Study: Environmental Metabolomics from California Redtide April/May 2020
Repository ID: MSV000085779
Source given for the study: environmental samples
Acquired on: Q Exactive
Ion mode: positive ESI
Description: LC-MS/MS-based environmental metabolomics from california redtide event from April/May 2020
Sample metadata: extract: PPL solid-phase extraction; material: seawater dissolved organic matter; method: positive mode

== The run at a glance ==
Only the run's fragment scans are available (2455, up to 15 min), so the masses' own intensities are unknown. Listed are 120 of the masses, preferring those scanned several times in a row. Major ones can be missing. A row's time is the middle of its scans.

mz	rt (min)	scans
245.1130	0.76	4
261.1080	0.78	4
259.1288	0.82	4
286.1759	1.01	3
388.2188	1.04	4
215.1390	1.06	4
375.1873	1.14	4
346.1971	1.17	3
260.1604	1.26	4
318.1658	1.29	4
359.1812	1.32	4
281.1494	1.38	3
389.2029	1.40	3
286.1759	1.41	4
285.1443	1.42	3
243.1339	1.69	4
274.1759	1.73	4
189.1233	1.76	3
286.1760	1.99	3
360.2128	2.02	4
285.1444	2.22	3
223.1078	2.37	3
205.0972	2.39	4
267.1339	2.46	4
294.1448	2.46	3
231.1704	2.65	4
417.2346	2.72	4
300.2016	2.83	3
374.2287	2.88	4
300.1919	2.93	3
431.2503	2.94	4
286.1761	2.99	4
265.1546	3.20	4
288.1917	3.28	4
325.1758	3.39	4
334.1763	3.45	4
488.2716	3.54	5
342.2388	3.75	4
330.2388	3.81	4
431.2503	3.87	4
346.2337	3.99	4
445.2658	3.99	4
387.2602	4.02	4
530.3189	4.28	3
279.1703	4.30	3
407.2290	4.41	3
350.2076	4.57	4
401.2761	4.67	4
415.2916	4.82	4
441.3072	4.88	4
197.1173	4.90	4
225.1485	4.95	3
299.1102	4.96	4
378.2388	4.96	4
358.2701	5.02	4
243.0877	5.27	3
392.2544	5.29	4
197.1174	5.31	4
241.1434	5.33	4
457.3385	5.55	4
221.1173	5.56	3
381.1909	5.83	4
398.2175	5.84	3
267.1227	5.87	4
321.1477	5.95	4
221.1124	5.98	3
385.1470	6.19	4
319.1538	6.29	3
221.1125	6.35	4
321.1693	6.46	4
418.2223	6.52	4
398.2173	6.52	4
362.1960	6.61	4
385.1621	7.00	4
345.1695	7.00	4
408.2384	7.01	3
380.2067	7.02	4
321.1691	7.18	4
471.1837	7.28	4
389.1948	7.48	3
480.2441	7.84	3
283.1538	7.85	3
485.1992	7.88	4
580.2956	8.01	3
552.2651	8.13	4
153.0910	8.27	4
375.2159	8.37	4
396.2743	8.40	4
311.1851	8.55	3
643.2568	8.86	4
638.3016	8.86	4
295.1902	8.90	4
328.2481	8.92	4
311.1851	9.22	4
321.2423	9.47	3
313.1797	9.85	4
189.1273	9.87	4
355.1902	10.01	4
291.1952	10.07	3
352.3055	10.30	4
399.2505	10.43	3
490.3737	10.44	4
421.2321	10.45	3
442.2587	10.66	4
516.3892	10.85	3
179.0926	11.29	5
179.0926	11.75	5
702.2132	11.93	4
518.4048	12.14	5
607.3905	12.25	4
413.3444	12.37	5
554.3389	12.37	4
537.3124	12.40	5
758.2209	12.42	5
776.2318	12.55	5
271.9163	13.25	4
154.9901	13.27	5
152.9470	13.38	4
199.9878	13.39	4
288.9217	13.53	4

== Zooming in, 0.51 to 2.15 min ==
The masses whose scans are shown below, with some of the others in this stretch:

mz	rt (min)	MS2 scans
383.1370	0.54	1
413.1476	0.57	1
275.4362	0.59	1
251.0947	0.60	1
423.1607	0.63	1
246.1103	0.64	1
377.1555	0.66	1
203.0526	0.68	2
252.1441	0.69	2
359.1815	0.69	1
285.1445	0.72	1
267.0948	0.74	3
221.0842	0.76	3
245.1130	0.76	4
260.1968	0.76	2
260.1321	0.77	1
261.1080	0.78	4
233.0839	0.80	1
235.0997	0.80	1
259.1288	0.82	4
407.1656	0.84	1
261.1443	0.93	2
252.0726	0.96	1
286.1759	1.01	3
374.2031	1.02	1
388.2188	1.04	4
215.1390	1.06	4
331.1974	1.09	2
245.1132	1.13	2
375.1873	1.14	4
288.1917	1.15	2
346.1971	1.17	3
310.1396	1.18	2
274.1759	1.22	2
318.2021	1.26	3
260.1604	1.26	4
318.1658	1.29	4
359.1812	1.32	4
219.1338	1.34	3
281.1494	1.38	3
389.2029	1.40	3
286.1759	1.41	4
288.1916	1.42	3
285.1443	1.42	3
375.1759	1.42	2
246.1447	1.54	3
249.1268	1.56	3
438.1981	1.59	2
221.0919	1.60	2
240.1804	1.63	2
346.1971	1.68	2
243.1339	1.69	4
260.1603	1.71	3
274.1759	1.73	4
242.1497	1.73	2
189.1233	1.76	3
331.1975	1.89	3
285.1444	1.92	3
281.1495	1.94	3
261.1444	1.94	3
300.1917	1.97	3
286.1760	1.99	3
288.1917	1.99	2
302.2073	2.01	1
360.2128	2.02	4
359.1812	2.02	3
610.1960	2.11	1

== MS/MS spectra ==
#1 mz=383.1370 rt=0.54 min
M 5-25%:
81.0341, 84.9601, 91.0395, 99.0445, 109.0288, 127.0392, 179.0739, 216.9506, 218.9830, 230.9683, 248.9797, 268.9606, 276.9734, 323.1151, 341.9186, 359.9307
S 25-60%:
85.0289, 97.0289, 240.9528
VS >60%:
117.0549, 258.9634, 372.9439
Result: Small ions: 127.0392 C6H7O3+, 117.0549 C5H9O3+, 109.0288 C6H5O2+, 99.0445 C5H7O2+, 97.0289 C5H5O2+, 91.0395 C3H7O3+, 85.0289 C4H5O2+. No confident formula. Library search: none.

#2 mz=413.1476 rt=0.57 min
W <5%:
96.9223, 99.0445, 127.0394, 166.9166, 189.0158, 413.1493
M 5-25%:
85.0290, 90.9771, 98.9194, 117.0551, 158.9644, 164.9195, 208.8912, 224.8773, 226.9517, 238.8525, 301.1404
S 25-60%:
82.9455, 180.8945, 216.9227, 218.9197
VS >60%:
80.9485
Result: Small ions: 117.0551 C5H9O3+, 85.0290 C4H5O2+. No confident formula. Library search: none.

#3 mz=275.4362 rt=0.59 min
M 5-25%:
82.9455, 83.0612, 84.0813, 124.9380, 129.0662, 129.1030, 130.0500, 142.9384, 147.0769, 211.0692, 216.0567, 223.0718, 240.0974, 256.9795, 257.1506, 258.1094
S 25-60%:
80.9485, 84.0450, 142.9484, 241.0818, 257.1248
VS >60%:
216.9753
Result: No confident formula. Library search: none.

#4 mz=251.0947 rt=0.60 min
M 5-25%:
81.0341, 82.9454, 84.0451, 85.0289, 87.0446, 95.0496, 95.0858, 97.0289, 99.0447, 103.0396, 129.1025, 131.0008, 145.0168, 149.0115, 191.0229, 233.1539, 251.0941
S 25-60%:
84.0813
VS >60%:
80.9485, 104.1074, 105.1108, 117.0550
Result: Small ions: 117.0550 C5H9O3+, 103.0396 C4H7O3+, 99.0447 C5H7O2+, 95.0858 C7H11+, 95.0496 C6H7O+, 87.0446 C4H7O2+, 85.0289 C4H5O2+, 84.0813 C5H10N+, 81.0341 C5H5O+. Commonly read as 84.0813 (lysine or pipecolate immonium), though other structures fit. No confident formula. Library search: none.

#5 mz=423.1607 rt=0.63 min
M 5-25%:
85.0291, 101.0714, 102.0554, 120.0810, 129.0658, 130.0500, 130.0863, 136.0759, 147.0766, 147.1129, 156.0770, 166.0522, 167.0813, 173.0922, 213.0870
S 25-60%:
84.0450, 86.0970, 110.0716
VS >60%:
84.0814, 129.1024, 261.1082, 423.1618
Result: Neutral losses: C6H10O5 to 261.1082. Ranked ion formulas (unconfirmed): C16H27N2O11+ 0.81. The first would be C16H26N2O11 as [M+H]+. If C16H27N2O11+: fragment formulas: 261.1082 C10H17N2O6+, 213.0870 C9H13N2O4+, 173.0922 C7H13N2O3+, 167.0813 C8H11N2O2+, 147.1129 C6H15N2O2+, 147.0766 C5H11N2O3+, 136.0759 C8H10NO+, 130.0863 C6H12NO2+, 130.0500 C5H8NO3+, 129.1024 C6H13N2O+, 129.0658 C5H9N2O2+, 120.0810 C8H10N+, 102.0554 C4H8NO2+, 101.0714 C4H9N2O+, 86.0970 C5H12N+, 85.0291 C4H5O2+, 84.0814 C5H10N+, 84.0450 C4H6NO+. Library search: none.

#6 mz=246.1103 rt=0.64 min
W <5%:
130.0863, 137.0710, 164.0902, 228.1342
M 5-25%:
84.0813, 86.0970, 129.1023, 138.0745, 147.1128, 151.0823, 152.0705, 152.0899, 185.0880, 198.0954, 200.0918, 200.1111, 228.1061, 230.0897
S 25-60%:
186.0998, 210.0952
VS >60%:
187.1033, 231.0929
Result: Small ions: 152.0705 C8H10NO2+, 147.1128 C6H15N2O2+, 129.1023 C6H13N2O+, 86.0970 C5H12N+, 84.0813 C5H10N+. No confident formula. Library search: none.

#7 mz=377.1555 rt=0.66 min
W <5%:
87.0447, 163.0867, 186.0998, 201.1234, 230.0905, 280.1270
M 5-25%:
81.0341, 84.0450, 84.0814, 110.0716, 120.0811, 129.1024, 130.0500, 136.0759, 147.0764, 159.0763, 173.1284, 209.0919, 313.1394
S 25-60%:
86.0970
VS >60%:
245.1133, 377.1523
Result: Neutral losses: CH2O2 + H2O to 313.1394, C5H8O4 to 245.1133. Ranked ion formulas (unconfirmed): C15H25N2O9+ 0.69. The first would be C15H24N2O9 as [M+H]+. If C15H25N2O9+: peaks explained: 313.1394 C14H21N2O6+, 245.1133 C10H17N2O5+, 209.0919 C10H13N2O3+, 201.1234 C9H17N2O3+, 173.1284 C8H17N2O2+, 163.0867 C9H11N2O+, 159.0763 C6H11N2O3+, 147.0764 C5H11N2O3+, 136.0759 C8H10NO+, 130.0500 C5H8NO3+, 129.1024 C6H13N2O+, 120.0811 C8H10N+, 87.0447 C4H7O2+, 86.0970 C5H12N+, 84.0814 C5H10N+, 84.0450 C4H6NO+, 81.0341 C5H5O+. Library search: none.

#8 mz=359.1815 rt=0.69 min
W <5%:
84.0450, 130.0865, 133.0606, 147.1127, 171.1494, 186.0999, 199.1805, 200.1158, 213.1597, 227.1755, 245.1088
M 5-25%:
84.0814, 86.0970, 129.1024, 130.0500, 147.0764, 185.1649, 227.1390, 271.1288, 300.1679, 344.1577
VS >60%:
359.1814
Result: Neutral losses: C5H8O4 to 227.1390. Small ions: 171.1494 C9H19N2O+, 147.1127 C6H15N2O2+, 147.0764 C5H11N2O3+, 130.0865 C6H12NO2+, 130.0500 C5H8NO3+, 129.1024 C6H13N2O+, 86.0970 C5H12N+, 84.0814 C5H10N+, 84.0450 C4H6NO+. Commonly read as 86.0970 (leucine or isoleucine immonium), 84.0814 (lysine or pipecolate immonium), though other structures fit. Ranked ion formulas (unconfirmed): C16H27N2O7+ 0.38. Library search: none.

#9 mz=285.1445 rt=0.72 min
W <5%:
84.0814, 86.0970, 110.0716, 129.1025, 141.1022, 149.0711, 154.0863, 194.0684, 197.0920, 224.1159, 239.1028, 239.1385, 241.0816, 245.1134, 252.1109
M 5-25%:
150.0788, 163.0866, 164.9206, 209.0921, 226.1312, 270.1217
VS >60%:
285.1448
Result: [M+H]+ of C13H20N2O5, probably Palythene, CC=CNC1=C(OC)C(=NCC(=O)O)CC(O)(CO)C1. Likely class: Carboxylic acids and derivatives.
Candidates for C13H20N2O5 [M+H]+, with the chance of each:
- Palythene, CC=CNC1=C(OC)C(=NCC(=O)O)CC(O)(CO)C1, p=0.71
- other, p=0.29
Fragment ions:
- 285.1448 C13H21N2O5+ (precursor)
- 270.1217 C12H18N2O5+•
- 245.1134 C10H17N2O5+ (loss of C3H4)
- 241.0816 C10H13N2O5+ (loss of C3H8)
- 239.1385 C12H19N2O3+ (loss of CH2O2)
- 239.1028 C11H15N2O4+ (loss of C2H6O)
- 226.1312 C11H18N2O3+•
- 224.1159 C11H16N2O3+•
- 209.0921 C10H13N2O3+ (loss of C3H8O2)
- 197.0920 C9H13N2O3+ (loss of C4H8O2)
- 194.0684 C9H10N2O3+•
- 163.0866 C9H11N2O+
- 154.0863 C8H12NO2+
- 150.0788 C8H10N2O+•
- 149.0711 C8H9N2O+
- 141.1022 C7H13N2O+
- 129.1025 C6H13N2O+
- 86.0970 C5H12N+
- 84.0814 C5H10N+

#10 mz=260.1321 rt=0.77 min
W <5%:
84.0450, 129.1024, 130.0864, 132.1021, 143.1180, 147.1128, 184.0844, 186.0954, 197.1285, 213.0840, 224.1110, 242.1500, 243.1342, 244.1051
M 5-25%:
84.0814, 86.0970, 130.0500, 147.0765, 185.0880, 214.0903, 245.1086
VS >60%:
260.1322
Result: Likely formula C11H18N2O5 ([M+H]+, ion C11H19N2O5+). The selected precursor is its M+1 isotope peak.

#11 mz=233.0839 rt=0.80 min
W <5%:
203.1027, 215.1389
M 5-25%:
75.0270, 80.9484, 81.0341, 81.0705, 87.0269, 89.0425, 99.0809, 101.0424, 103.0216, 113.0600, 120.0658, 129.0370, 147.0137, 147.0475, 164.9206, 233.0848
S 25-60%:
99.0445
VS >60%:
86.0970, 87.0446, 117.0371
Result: Neutral losses: C5H8O4 to 101.0424, C6H10O4 to 87.0269. Small ions: 113.0600 C6H9O2+, 99.0809 C6H11O+, 99.0445 C5H7O2+, 87.0446 C4H7O2+, 81.0705 C6H9+, 81.0341 C5H5O+. No confident formula. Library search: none.

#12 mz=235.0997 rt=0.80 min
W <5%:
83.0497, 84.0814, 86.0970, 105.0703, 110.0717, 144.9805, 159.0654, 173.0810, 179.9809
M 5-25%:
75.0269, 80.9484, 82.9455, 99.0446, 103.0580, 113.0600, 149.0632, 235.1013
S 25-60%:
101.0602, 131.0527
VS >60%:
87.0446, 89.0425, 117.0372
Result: Neutral losses: C5H8O4 to 103.0580, C6H10O4 to 89.0425. Ranked ion formulas (unconfirmed): C10H19O4S+ 0.83. The first would be C10H18O4S as [M+H]+. If C10H19O4S+: peaks explained: 149.0632 C6H13O2S+, 131.0527 C6H11OS+, 117.0372 C5H9OS+, 113.0600 C6H9O2+, 103.0580 C5H11S+, 101.0602 C5H9O2+, 99.0446 C5H7O2+, 89.0425 C4H9S+, 87.0446 C4H7O2+, 83.0497 C5H7O+, 75.0269 C3H7S+. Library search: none.

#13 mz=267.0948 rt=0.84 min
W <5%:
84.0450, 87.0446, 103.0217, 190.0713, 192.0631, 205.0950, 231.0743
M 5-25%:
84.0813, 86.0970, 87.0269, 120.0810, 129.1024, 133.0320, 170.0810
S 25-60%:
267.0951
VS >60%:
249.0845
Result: Tentative composition C10H16N2NaO5+.
Candidates for C10H16N2O5 [M+Na]+, with the chance of each:
- Palythine, COC1=C(NCC(=O)O)CC(O)(CO)CC1=N, p=0.16
- other, p=0.84
Fragment ions:
- 267.0951 C10H16N2NaO5+ (precursor)
- 249.0845 C10H14N2NaO4+ (loss of H2O)
- 192.0631 C8H11NNaO3+ (loss of C2H5NO2)
- 190.0713 C7H12NO5+ (loss of C3H4NNa)
- 170.0810 C8H12NO3+ (loss of C2H4NNaO2)
- 129.1024 C6H13N2O+
- 120.0810 C8H10N+
- 86.0970 C5H12N+
- 84.0813 C5H10N+
- 84.0450 C4H6NO+

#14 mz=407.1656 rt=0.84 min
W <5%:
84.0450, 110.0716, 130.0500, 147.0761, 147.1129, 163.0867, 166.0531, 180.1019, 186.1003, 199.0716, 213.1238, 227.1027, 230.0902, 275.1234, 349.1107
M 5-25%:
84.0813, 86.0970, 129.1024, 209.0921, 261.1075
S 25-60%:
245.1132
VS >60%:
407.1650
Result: Likely formula C16H26N2O10 ([M+H]+, ion C16H27N2O10+).
Fragment ions:
- 407.1650 C16H27N2O10+ (precursor)
- 275.1234 C11H19N2O6+
- 261.1075 C10H17N2O6+
- 245.1132 C10H17N2O5+
- 227.1027 C10H15N2O4+
- 209.0921 C10H13N2O3+
- 199.0716 C8H11N2O4+
- 180.1019 C10H14NO2+
- 163.0867 C9H11N2O+
- 147.0761 C5H11N2O3+
- 130.0500 C5H8NO3+
- 129.1024 C6H13N2O+
- 86.0970 C5H12N+
- 84.0813 C5H10N+
- 84.0450 C4H6NO+

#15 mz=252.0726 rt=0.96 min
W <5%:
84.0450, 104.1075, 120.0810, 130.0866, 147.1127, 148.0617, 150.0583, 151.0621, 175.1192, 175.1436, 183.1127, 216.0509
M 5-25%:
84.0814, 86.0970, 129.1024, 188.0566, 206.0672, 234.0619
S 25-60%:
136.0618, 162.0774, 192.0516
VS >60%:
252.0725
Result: [M+H]+ of C9H9N5O4; best candidate, uncertain: 2-(9H-purin-6-ylamino)butanedioic acid, O=C(O)CC(Nc1ncnc2[nH]cnc12)C(=O)O. Likely class: Carboxylic acids and derivatives.
Candidates for C9H9N5O4 [M+H]+, with the chance of each:
- 2-(9H-purin-6-ylamino)butanedioic acid, O=C(O)CC(Nc1ncnc2[nH]cnc12)C(=O)O, p=0.69
- other, p=0.31
Fragment ions:
- 252.0725 C9H10N5O4+ (precursor)
- 234.0619 C9H8N5O3+ (loss of H2O)
- 206.0672 C8H8N5O2+ (loss of CH2O2)
- 192.0516 C7H6N5O2+ (loss of C2H4O2)
- 188.0566 C8H6N5O+ (loss of CH2O2 + H2O)
- 162.0774 C7H8N5+ (loss of C2H2O4)
- 148.0617 C6H6N5+
- 136.0618 C5H6N5+
- 84.0450 C4H6NO+

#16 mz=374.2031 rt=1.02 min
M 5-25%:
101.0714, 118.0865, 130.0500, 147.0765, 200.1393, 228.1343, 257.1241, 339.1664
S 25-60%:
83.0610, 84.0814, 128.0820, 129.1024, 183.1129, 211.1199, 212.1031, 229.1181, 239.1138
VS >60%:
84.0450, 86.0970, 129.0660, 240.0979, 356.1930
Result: [M+H]+ of C15H27N5O6; a weak lead is Gln-Gln-Val, CC(C)C(NC(=O)C(CCC(N)=O)NC(=O)C(N)CCC(N)=O)C(=O)O or something close to it. Likely class: Polypeptides.
Candidates for C15H27N5O6 [M+H]+, with the chance of each:
- Gln-Gln-Val, CC(C)C(NC(=O)C(CCC(N)=O)NC(=O)C(N)CCC(N)=O)C(=O)O, p=0.34
- other, p=0.66
Fragment ions:
- 356.1930 C15H26N5O5+ (loss of H2O)
- 339.1664 C15H23N4O5+ (loss of H2O + NH3)
- 257.1241 C10H17N4O4+
- 240.0979 C10H14N3O4+
- 239.1138 C10H15N4O3+
- 229.1181 C10H17N2O4+
- 228.1343 C10H18N3O3+
- 212.1031 C9H14N3O3+
- 211.1199 C9H15N4O2+
- 200.1393 C9H18N3O2+
- 183.1129 C9H15N2O2+
- 147.0765 C5H11N2O3+
- 130.0500 C5H8NO3+
- 129.1024 C6H13N2O+
- 129.0660 C5H9N2O2+
- 128.0820 C5H10N3O+
- 118.0865 C5H12NO2+
- 101.0714 C4H9N2O+
- 86.0970 C5H12N+
- 84.0814 C5H10N+
- 84.0450 C4H6NO+
- 83.0610 C4H7N2+

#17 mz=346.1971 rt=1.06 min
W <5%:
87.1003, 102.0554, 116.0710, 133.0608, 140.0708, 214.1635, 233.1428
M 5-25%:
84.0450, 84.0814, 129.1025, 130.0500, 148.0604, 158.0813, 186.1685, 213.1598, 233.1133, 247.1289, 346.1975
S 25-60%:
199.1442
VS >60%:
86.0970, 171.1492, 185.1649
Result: Likely formula C15H27N3O6 ([M+H]+, ion C15H28N3O6+). Likely class: Polypeptides.
Fragment ions:
- 346.1975 C15H28N3O6+ (precursor)
- 247.1289 C10H19N2O5+ (loss of C5H9NO)
- 233.1133 C9H17N2O5+
- 213.1598 C11H21N2O2+
- 199.1442 C10H19N2O2+
- 185.1649 C10H21N2O+
- 171.1492 C9H19N2O+
- 158.0813 C7H12NO3+
- 148.0604 C5H10NO4+
- 130.0500 C5H8NO3+
- 129.1025 C6H13N2O+
- 116.0710 C5H10NO2+
- 102.0554 C4H8NO2+
- 86.0970 C5H12N+
- 84.0814 C5H10N+
- 84.0450 C4H6NO+

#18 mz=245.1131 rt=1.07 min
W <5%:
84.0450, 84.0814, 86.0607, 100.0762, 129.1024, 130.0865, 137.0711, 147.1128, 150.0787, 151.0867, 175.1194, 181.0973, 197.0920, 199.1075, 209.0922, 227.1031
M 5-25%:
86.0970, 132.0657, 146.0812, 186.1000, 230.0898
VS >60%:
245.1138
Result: Composition C10H17N2O5+; not identified further. Likely class: Carboxylic acids and derivatives. May be an in-source fragment.
Fragment ions:
- 245.1138 C10H17N2O5+ (precursor)
- 230.0898 C9H14N2O5+•
- 227.1031 C10H15N2O4+ (loss of H2O)
- 209.0922 C10H13N2O3+ (loss of 2 H2O)
- 199.1075 C9H15N2O3+ (loss of CH2O2)
- 197.0920 C9H13N2O3+ (loss of CH4O2)
- 181.0973 C9H13N2O2+ (loss of CH2O2 + H2O)
- 151.0867 C8H11N2O+ (loss of C2H6O4)
- 147.1128 C6H15N2O2+ (loss of C4H2O3)
- 146.0812 C6H12NO3+ (loss of C4H5NO2)
- 137.0711 C7H9N2O+
- 132.0657 C5H10NO3+
- 130.0865 C6H12NO2+
- 129.1024 C6H13N2O+
- 100.0762 C5H10NO+
- 86.0970 C5H12N+
- 86.0607 C4H8NO+
- 84.0814 C5H10N+
- 84.0450 C4H6NO+

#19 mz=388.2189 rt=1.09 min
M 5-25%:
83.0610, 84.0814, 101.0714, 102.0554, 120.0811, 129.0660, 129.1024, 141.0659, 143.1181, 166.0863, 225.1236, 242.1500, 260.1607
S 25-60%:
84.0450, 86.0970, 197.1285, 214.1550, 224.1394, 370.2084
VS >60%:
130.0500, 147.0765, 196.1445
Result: Likely formula C16H29N5O6 ([M+H]+, ion C16H30N5O6+). Likely class: Polypeptides.
Candidates for C16H29N5O6 [M+H]+, with the chance of each:
- Gln-Leu-Gln, CC(C)CC(NC(=O)C(N)CCC(N)=O)C(=O)NC(CCC(N)=O)C(=O)O, p=0.43
- Gln-Ile-Gln, CCC(C)C(NC(=O)C(N)CCC(N)=O)C(=O)NC(CCC(N)=O)C(=O)O, p=0.06
- other, p=0.51
Fragment ions:
- 370.2084 C16H28N5O5+ (loss of H2O)
- 260.1607 C11H22N3O4+
- 242.1500 C11H20N3O3+
- 225.1236 C11H17N2O3+
- 224.1394 C11H18N3O2+
- 214.1550 C10H20N3O2+
- 197.1285 C10H17N2O2+
- 196.1445 C10H18N3O+
- 166.0863 C9H12NO2+
- 147.0765 C5H11N2O3+
- 143.1181 C7H15N2O+
- 141.0659 C6H9N2O2+
- 130.0500 C5H8NO3+
- 129.1024 C6H13N2O+
- 129.0660 C5H9N2O2+
- 120.0811 C8H10N+
- 102.0554 C4H8NO2+
- 101.0714 C4H9N2O+
- 86.0970 C5H12N+
- 84.0814 C5H10N+
- 84.0450 C4H6NO+
- 83.0610 C4H7N2+

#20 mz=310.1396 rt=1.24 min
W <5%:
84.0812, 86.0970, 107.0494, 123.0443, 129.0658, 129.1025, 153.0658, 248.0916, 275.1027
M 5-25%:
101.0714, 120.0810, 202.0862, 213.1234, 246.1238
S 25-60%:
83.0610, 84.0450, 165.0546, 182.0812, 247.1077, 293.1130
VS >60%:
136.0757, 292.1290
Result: Likely Gln-Tyr, NC(=O)CCC(N)C(=O)NC(Cc1ccc(O)cc1)C(=O)O or a close isomer (C14H19N3O5, [M+H]+).
Fragment ions:
- 293.1130 C14H17N2O5+ (loss of NH3)
- 292.1290 C14H18N3O4+ (loss of H2O)
- 247.1077 C13H15N2O3+ (loss of CH5NO2)
- 246.1238 C13H16N3O2+ (loss of CH2O2 + H2O)
- 213.1234 C10H17N2O3+ (loss of C4H3NO2)
- 202.0862 C12H12NO2+
- 182.0812 C9H12NO3+
- 165.0546 C9H9O3+
- 136.0757 C8H10NO+
- 129.0658 C5H9N2O2+
- 120.0810 C8H10N+
- 107.0494 C7H7O+
- 101.0714 C4H9N2O+
- 86.0970 C5H12N+
- 84.0450 C4H6NO+
- 83.0610 C4H7N2+

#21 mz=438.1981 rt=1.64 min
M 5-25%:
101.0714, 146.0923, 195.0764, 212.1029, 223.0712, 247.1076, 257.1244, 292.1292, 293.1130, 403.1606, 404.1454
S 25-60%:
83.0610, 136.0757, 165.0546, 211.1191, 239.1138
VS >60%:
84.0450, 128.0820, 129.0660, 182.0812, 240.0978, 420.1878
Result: [M+H]+ of C19H27N5O7; a weak lead is NC(=O)CCC(N)C(=O)NC(CCC(N)=O)C(=O)NC(Cc1ccc(O)cc1)C(=O)O or something close to it.
Fragment ions:
- 420.1878 C19H26N5O6+ (loss of H2O)
- 403.1606 C19H23N4O6+ (loss of H2O + NH3)
- 293.1130 C14H17N2O5+
- 292.1292 C14H18N3O4+
- 257.1244 C10H17N4O4+
- 247.1076 C13H15N2O3+
- 240.0978 C10H14N3O4+
- 223.0712 C10H11N2O4+
- 212.1029 C9H14N3O3+
- 211.1191 C9H15N4O2+
- 195.0764 C9H11N2O3+
- 182.0812 C9H12NO3+
- 165.0546 C9H9O3+
- 146.0923 C5H12N3O2+
- 136.0757 C8H10NO+
- 129.0660 C5H9N2O2+
- 128.0820 C5H10N3O+
- 101.0714 C4H9N2O+
- 84.0450 C4H6NO+
- 83.0610 C4H7N2+

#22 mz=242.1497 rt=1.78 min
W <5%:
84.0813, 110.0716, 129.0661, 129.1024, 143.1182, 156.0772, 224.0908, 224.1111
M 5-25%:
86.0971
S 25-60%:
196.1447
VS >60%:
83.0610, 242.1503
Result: Likely formula C11H19N3O3 ([M+H]+, ion C11H20N3O3+).
Candidates for C11H19N3O3 [M+H]+, with the chance of each:
- CCC(C)C(NC(=O)C1CCC(N)=N1)C(=O)O (in silico), p=0.10
- CC(C)CC(NC(=O)C1CCC(N)=N1)C(=O)O (in silico), p=0.09
- other, p=0.81
Fragment ions:
- 242.1503 C11H20N3O3+ (precursor)
- 196.1447 C10H18N3O+ (loss of CH2O2)
- 129.1024 C6H13N2O+
- 129.0661 C5H9N2O2+
- 110.0716 C5H8N3+
- 86.0971 C5H12N+
- 83.0610 C4H7N2+

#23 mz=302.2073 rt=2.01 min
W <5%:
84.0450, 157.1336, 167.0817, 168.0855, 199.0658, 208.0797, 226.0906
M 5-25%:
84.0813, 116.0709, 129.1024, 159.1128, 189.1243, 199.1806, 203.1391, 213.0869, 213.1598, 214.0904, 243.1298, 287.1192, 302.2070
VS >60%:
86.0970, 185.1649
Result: Likely formula C14H27N3O4 ([M+H]+, ion C14H28N3O4+).
Candidates for C14H27N3O4 [M+H]+, with the chance of each:
- Ile-Val-Ala, CCC(C)C(N)C(=O)NC(C(=O)NC(C)C(=O)O)C(C)C, p=0.06
- Leu-Val-Ala, CC(C)CC(N)C(=O)NC(C(=O)NC(C)C(=O)O)C(C)C, p=0.04
- other, p=0.90
Fragment ions:
- 302.2070 C14H28N3O4+ (precursor)
- 213.1598 C11H21N2O2+ (loss of C3H7NO2)
- 203.1391 C9H19N2O3+ (loss of C5H9NO)
- 199.1806 C11H23N2O+
- 189.1243 C8H17N2O3+
- 185.1649 C10H21N2O+
- 159.1128 C7H15N2O2+
- 157.1336 C8H17N2O+
- 129.1024 C6H13N2O+
- 116.0709 C5H10NO2+
- 86.0970 C5H12N+
- 84.0813 C5H10N+

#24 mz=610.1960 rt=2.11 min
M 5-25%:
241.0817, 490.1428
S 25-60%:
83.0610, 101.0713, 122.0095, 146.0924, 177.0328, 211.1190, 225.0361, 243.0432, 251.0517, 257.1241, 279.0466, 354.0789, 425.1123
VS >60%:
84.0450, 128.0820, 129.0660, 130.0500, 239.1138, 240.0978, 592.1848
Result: Ranked ion formulas (unconfirmed): C30H25FN9O5+ 0.82; C29H32N5O8S+ 0.17. The first would be C30H24FN9O5 as [M+H]+. If C30H25FN9O5+: assigned ions: 592.1848 C30H23FN9O4+, 490.1428 C27H17FN7O2+, 241.0817 C10H13N2O5+, 240.0978 C10H14N3O4+, 239.1138 C10H15N4O3+, 225.0361 C6H5N6O4+, 211.1190 C9H15N4O2+, 146.0924 C5H12N3O2+, 130.0500 C5H8NO3+, 129.0660 C5H9N2O2+, 128.0820 C5H10N3O+, 101.0713 C4H9N2O+, 84.0450 C4H6NO+, 83.0610 C4H7N2+. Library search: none.

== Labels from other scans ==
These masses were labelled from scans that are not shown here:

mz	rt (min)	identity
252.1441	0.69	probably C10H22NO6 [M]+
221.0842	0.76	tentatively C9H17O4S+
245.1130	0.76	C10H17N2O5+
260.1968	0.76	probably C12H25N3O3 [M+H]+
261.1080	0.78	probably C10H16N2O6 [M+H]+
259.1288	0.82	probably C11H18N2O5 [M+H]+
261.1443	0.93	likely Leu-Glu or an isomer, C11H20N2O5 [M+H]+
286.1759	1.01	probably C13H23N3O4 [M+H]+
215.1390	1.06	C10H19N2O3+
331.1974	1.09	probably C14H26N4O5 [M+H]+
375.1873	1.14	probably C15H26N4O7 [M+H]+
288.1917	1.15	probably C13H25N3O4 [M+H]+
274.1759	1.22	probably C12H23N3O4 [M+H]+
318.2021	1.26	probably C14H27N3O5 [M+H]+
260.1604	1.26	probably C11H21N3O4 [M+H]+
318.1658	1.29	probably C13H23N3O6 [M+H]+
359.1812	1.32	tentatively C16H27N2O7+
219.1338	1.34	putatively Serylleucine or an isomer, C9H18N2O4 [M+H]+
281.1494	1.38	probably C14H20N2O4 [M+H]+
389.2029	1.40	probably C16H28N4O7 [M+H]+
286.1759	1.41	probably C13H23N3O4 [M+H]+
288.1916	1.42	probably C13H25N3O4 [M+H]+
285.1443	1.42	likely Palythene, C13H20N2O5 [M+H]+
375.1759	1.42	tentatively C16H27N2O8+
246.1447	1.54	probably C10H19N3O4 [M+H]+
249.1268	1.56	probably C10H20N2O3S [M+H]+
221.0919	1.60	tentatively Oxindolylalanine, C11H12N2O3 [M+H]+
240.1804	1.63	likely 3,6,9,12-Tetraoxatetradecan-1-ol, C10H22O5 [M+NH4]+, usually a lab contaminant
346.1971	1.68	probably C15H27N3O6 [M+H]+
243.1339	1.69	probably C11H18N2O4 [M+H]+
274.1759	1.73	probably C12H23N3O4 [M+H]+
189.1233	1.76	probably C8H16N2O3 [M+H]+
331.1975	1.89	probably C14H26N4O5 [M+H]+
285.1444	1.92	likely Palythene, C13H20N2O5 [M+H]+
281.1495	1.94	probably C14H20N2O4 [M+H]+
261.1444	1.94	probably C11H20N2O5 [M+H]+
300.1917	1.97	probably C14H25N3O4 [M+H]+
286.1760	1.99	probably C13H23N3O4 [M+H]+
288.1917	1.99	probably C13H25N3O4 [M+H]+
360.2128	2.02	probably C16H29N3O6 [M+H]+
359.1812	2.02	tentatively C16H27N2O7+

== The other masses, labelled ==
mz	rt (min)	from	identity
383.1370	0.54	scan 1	no label
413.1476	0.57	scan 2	no label
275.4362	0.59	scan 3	no label
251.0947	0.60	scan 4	no label
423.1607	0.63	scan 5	no label
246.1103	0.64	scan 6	no label
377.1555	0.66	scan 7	no label
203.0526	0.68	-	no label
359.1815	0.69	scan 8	no label
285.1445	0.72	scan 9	likely Palythene, C13H20N2O5 [M+H]+
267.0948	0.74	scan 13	tentatively C10H16N2NaO5+
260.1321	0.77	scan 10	perhaps an isotope peak of C11H19N2O5+
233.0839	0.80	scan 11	no label
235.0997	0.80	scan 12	no label
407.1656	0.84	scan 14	probably C16H26N2O10 [M+H]+
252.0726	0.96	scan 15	tentatively 2-(9H-purin-6-ylamino)butanedioic acid, C9H9N5O4 [M+H]+
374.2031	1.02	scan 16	tentatively Gln-Gln-Val or an isomer, C15H27N5O6 [M+H]+
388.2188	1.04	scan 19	probably C16H29N5O6 [M+H]+
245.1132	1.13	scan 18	C10H17N2O5+
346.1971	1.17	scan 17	probably C15H27N3O6 [M+H]+
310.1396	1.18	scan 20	likely Gln-Tyr or an isomer, C14H19N3O5 [M+H]+
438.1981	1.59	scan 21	tentatively NC(=O)CCC(N)C(=O)NC(CCC(N)=O)C(=O)NC(Cc1ccc(O)cc1)C(=O)O or an isomer, C19H27N5O7 [M+H]+
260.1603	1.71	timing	probably [M+NH4]+ of the molecule that gives 243.1339 (C11H18N2O4)
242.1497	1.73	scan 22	probably C11H19N3O3 [M+H]+
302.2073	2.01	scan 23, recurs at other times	probably C14H27N3O4 [M+H]+ (perhaps background, or a peak's tail)
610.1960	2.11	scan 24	no label

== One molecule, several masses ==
- At 1.69 min, 2 masses probably come from one molecule, C11H18N2O4: 243.1339 [M+H]+ and 260.1603 [M+NH4]+.